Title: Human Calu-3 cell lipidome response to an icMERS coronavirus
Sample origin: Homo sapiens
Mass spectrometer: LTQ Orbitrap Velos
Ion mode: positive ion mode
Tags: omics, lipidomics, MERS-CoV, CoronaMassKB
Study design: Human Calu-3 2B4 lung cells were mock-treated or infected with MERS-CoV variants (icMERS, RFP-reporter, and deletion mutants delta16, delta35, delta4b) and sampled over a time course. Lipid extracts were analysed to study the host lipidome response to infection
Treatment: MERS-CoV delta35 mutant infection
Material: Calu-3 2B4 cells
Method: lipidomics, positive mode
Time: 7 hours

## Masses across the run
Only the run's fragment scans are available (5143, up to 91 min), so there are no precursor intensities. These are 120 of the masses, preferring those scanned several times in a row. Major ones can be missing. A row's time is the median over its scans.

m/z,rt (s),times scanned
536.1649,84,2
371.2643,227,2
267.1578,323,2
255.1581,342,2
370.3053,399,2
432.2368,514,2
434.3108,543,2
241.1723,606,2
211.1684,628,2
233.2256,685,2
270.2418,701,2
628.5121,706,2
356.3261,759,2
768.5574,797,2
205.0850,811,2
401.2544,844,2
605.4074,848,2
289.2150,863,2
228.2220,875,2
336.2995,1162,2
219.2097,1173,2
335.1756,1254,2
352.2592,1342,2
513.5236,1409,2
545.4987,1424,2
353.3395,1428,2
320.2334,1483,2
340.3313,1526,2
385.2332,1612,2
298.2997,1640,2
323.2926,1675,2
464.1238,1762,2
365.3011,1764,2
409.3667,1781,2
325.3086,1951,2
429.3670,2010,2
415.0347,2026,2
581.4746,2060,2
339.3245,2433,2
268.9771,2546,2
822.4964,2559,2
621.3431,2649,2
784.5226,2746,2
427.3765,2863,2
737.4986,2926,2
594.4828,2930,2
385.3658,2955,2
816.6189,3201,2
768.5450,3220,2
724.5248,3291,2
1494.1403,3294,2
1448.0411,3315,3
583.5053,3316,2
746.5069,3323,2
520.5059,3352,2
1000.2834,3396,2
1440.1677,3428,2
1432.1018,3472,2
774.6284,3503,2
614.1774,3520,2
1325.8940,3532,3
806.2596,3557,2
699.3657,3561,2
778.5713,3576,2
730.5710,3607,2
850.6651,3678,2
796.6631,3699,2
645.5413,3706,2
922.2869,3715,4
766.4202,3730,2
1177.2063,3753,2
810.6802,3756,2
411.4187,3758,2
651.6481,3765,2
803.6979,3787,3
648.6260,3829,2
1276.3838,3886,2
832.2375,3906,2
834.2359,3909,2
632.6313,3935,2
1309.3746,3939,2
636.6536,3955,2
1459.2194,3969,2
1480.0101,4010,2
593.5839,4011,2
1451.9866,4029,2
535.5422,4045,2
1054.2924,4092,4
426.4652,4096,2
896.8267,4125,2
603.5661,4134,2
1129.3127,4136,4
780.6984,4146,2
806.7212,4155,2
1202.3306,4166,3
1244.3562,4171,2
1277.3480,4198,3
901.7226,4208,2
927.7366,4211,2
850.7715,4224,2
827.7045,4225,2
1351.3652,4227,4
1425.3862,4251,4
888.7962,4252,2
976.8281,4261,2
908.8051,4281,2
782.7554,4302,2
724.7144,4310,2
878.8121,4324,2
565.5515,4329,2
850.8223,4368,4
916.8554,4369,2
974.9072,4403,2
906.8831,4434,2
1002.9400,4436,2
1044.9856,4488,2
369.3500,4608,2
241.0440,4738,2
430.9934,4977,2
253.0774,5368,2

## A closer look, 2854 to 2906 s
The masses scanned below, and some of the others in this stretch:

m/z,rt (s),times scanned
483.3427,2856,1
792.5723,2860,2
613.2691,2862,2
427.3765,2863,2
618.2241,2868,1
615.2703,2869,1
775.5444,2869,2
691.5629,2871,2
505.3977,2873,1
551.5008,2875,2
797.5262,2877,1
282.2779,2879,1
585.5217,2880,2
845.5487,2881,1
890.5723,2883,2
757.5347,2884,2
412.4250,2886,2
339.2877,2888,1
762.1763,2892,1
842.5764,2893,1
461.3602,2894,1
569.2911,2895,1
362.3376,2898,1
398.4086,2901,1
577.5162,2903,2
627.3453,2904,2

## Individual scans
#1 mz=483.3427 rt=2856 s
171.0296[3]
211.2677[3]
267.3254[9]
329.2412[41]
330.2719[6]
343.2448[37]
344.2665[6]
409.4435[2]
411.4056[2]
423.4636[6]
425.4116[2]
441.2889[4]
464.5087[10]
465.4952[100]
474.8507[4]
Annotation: Composition C29H48NaO4+; not identified further. A better scan would help confirm this.

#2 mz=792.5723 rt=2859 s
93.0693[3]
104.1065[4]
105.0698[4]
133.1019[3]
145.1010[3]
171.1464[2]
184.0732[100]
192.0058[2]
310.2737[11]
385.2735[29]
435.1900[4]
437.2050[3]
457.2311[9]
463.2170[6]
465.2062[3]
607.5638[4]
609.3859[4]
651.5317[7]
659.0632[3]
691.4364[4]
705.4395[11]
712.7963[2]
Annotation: Likely formula C42H82NO10P ([M+H]+, ion C42H83NO10P+). Estimated probability 0.96.
Peak assignments:
  184.0732 C5H15NO4P+
  310.2737 C19H36NO2+
  385.2735 C25H37O3+
  651.5317 C36H76O7P+

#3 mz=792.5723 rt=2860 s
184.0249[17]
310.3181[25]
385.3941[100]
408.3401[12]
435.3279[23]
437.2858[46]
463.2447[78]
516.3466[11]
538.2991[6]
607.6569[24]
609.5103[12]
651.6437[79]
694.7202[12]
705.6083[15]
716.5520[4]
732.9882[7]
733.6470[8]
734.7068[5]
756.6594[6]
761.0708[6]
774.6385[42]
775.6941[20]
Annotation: Tentative composition C42H83NO10P+.

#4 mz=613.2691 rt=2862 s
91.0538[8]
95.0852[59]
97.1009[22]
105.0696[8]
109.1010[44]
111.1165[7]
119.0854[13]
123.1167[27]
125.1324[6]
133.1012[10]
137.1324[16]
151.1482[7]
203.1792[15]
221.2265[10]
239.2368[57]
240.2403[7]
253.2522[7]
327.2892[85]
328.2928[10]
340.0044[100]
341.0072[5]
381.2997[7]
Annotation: By mass alone: 151.1482 C11H19+, 137.1324 C10H17+, 133.1012 C10H13+, 125.1324 C9H17+, 123.1167 C9H15+, 119.0854 C9H11+, 111.1165 C8H15+, 109.1010 C8H13+, 105.0696 C8H9+, 97.1009 C7H13+, 95.0852 C7H11+, 91.0538 C7H7+. Ranked ion formulas (unconfirmed): C27H41N4O12+, score 0.12.

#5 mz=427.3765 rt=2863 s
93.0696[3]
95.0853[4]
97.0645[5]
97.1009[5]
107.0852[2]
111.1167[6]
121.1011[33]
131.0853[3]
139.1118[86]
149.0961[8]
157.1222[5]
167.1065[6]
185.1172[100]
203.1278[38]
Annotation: Likely formula C26H50O4 ([M+H]+, ion C26H51O4+). Estimated probability 1.00.
Peak assignments:
  97.0645 C6H9O+
  97.1009 C7H13+
  111.1167 C8H15+
  121.1011 C9H13+
  139.1118 C9H15O+
  149.0961 C10H13O+
  157.1222 C9H17O2+
  167.1065 C10H15O2+
  185.1172 C10H17O3+
  203.1278 C10H19O4+
Candidates for C26H50O4 [M+H]+, with the chance of each:
  bis (2ethylhexyl) sebacate, CCCCC(CC)COC(=O)CCCCCCCCC(=O)OCC(CC)CCCC, p=0.22
  Dioctyl sebacate, CCCCCCCCOC(=O)CCCCCCCCC(=O)OCCCCCCCC, p=0.09
  none of these, p=0.69

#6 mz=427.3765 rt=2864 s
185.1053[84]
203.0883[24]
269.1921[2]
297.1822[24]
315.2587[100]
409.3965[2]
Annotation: Composition C26H51O4+; not identified further. A better scan would help confirm this. Much of the strong signal is not assigned to this ion.

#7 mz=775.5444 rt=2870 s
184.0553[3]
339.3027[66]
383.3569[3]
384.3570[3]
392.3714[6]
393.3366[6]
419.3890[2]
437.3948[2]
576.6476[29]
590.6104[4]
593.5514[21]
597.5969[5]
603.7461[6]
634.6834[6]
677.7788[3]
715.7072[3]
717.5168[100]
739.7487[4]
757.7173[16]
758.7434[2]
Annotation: Tentative composition C42H80O10P+. A better scan would help confirm this. Much of the strong signal is not assigned to this ion.

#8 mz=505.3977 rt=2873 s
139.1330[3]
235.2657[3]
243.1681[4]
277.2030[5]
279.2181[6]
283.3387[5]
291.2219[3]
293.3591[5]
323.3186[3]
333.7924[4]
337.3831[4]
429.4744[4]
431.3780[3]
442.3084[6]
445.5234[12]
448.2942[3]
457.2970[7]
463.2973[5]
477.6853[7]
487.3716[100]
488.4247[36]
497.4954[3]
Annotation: Tentative composition C30H53N2O4+. A better scan would help confirm this.

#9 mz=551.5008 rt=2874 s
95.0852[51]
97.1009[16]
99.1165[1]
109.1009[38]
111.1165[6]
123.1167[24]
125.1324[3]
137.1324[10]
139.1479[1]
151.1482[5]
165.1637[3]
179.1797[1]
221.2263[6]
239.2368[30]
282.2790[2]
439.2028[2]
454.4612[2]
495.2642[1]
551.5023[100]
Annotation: Composition C35H67O4+; not identified further. Estimated probability 1.00. Likely class: Glycerolipids.
Peak assignments:
  95.0852 C7H11+
  97.1009 C7H13+
  109.1009 C8H13+
  111.1165 C8H15+
  123.1167 C9H15+
  125.1324 C9H17+
  137.1324 C10H17+
  151.1482 C11H19+
  165.1637 C12H21+
  221.2263 C16H29+
  239.2368 C16H31O+
  551.5023 C35H67O4+ (precursor)

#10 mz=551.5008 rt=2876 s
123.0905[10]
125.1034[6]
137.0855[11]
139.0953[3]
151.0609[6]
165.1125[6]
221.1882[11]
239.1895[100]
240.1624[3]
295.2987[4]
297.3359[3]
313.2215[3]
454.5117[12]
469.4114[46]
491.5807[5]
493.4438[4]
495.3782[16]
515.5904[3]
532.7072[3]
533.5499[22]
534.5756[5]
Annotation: Composition C35H67O4+; not identified further. A better scan would help confirm this. Much of the strong signal is not assigned to this ion.

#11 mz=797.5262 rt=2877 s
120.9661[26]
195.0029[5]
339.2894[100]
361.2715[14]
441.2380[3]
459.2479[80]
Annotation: Tentative composition C42H79NaO10P+.
Peak assignments:
  195.0029 C3H9NaO6P+
  339.2894 C21H39O3+
  361.2715 C21H38NaO3+
  459.2479 C21H41NaO7P+

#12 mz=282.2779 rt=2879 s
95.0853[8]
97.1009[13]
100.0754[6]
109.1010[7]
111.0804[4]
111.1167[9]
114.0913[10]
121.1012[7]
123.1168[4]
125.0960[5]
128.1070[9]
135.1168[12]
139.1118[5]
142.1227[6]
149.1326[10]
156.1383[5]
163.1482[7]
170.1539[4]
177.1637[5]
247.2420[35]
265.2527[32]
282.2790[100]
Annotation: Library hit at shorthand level: FA 18:1 amide | C18H35NO | [M+H]+.
Peak assignments:
  95.0853 C7H11+
  97.1009 C7H13+
  100.0754 C5H10NO+
  109.1010 C8H13+
  111.0804 C7H11O+
  111.1167 C8H15+
  114.0913 C6H12NO+
  121.1012 C9H13+
  123.1168 C9H15+
  125.0960 C8H13O+
  128.1070 C7H14NO+
  135.1168 C10H15+
  139.1118 C9H15O+
  142.1227 C8H16NO+
  149.1326 C11H17+
  156.1383 C9H18NO+
  170.1539 C10H20NO+
  247.2420 C18H31+ (loss of H2O + NH3)
  265.2527 C18H33O+ (loss of NH3)
  282.2790 C18H36NO+ (precursor)

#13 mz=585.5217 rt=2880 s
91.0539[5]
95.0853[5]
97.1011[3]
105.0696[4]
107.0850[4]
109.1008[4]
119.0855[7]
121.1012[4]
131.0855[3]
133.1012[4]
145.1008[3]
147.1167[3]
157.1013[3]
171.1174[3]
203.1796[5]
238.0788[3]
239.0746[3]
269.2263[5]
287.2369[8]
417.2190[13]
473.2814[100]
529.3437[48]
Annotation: Tentative composition C39H69O3+. A better scan would help confirm this. Much of the strong signal is not assigned to this ion.

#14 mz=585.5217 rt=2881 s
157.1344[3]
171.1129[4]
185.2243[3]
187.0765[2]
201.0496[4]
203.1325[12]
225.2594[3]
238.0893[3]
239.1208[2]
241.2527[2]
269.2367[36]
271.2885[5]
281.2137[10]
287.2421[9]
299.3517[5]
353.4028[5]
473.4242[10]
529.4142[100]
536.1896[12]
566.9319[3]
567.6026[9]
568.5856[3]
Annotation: Tentative composition C39H69O3+. A better scan would help confirm this. Much of the strong signal is not assigned to this ion.

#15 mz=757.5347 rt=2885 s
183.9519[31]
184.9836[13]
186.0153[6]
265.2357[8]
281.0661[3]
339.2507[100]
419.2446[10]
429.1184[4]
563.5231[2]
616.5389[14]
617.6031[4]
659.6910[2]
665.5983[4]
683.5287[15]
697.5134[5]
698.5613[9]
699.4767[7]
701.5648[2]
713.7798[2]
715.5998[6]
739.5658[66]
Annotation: Tentative composition C42H78O9P+. A better scan would help confirm this.

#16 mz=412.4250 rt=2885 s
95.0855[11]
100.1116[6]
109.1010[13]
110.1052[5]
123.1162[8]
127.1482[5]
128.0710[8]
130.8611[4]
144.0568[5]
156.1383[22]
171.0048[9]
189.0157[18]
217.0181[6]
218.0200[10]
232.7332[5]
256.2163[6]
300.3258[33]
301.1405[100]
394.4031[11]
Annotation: By mass alone: 156.1383 C9H18NO+, 128.0710 C6H10NO2+, 127.1482 C9H19+, 123.1162 C9H15+, 109.1010 C8H13+, 100.1116 C6H14N+, 95.0855 C7H11+.

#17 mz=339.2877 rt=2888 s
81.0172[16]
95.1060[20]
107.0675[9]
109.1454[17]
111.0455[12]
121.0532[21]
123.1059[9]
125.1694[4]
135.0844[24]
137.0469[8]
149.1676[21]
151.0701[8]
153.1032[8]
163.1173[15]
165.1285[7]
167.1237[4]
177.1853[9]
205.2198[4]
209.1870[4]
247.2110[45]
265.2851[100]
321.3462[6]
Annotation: Tentative composition C21H39O3+. A better scan would help confirm this. Much of the strong signal is not assigned to this ion.

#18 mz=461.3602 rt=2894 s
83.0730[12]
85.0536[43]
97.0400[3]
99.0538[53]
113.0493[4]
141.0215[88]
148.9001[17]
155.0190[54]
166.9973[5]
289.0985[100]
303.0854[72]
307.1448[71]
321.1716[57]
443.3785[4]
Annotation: Composition C29H49O4+; not identified further. A better scan would help confirm this. Much of the strong signal is not assigned to this ion.

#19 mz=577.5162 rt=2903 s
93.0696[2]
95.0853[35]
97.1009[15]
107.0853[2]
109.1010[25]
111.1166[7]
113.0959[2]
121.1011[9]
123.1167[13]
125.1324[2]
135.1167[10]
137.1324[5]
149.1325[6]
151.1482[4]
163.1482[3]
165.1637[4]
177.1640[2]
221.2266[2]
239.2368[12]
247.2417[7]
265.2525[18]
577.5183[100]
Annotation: Composition C37H69O4+; not identified further. Estimated probability 1.00.
Peak assignments:
  93.0696 C7H9+
  95.0853 C7H11+
  97.1009 C7H13+
  107.0853 C8H11+
  109.1010 C8H13+
  111.1166 C8H15+
  113.0959 C7H13O+
  121.1011 C9H13+
  123.1167 C9H15+
  125.1324 C9H17+
  135.1167 C10H15+
  137.1324 C10H17+
  149.1325 C11H17+
  151.1482 C11H19+
  163.1482 C12H19+
  165.1637 C12H21+
  177.1640 C13H21+
  221.2266 C16H29+
  239.2368 C16H31O+
  247.2417 C18H31+
  265.2525 C18H33O+
  577.5183 C37H69O4+ (precursor)

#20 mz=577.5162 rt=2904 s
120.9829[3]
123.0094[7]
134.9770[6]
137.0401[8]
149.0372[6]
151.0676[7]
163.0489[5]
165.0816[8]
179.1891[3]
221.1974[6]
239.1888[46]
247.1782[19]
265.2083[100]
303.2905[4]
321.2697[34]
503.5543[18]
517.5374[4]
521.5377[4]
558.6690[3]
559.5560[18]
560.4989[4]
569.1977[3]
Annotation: Tentative composition C37H69O4+. A better scan would help confirm this. Much of the strong signal is not assigned to this ion.

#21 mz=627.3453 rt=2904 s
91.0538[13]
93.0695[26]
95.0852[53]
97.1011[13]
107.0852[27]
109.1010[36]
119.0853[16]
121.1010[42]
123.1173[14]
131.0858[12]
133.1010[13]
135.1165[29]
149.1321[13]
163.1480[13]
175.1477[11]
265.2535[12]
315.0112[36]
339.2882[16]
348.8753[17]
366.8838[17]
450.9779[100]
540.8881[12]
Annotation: By mass alone: 163.1480 C12H19+, 149.1321 C11H17+, 135.1165 C10H15+, 133.1010 C10H13+, 131.0858 C10H11+, 123.1173 C9H15+, 121.1010 C9H13+, 119.0853 C9H11+, 109.1010 C8H13+, 107.0852 C8H11+, 97.1011 C7H13+, 95.0852 C7H11+, 93.0695 C7H9+, 91.0538 C7H7+.

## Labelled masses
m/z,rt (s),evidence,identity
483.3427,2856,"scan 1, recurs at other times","probably C29H48NaO4+ (perhaps background, or a peak's tail)"
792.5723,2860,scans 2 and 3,probably C42H82NO10P [M+H]+
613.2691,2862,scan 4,not assigned
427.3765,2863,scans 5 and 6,probably C26H50O4 [M+H]+
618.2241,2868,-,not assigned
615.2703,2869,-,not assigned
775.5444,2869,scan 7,tentatively C42H80O10P+ (the spectrum may be mixed)
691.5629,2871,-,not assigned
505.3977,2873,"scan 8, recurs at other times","tentatively C30H53N2O4+ (perhaps background, or a peak's tail)"
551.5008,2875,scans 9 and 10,C35H67O4+
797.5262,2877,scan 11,tentatively C42H79NaO10P+
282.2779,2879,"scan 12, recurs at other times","putatively FA 18:1 amide, C18H35NO [M+H]+, usually a lab contaminant (perhaps background, or a peak's tail)"
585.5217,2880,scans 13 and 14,tentatively C39H69O3+ (the spectrum may be mixed)
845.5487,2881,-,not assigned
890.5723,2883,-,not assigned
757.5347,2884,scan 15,tentatively C42H78O9P+
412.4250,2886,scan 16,not assigned
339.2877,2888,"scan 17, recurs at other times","tentatively C21H39O3+ (the spectrum may be mixed) (perhaps background, or a peak's tail)"
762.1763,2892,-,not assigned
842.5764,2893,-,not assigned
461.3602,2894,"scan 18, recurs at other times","probably C29H49O4+ (the spectrum may be mixed) (perhaps background, or a peak's tail)"
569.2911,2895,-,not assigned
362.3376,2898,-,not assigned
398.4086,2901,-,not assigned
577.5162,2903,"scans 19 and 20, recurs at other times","C37H69O4+ (perhaps background, or a peak's tail)"
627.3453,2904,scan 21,not assigned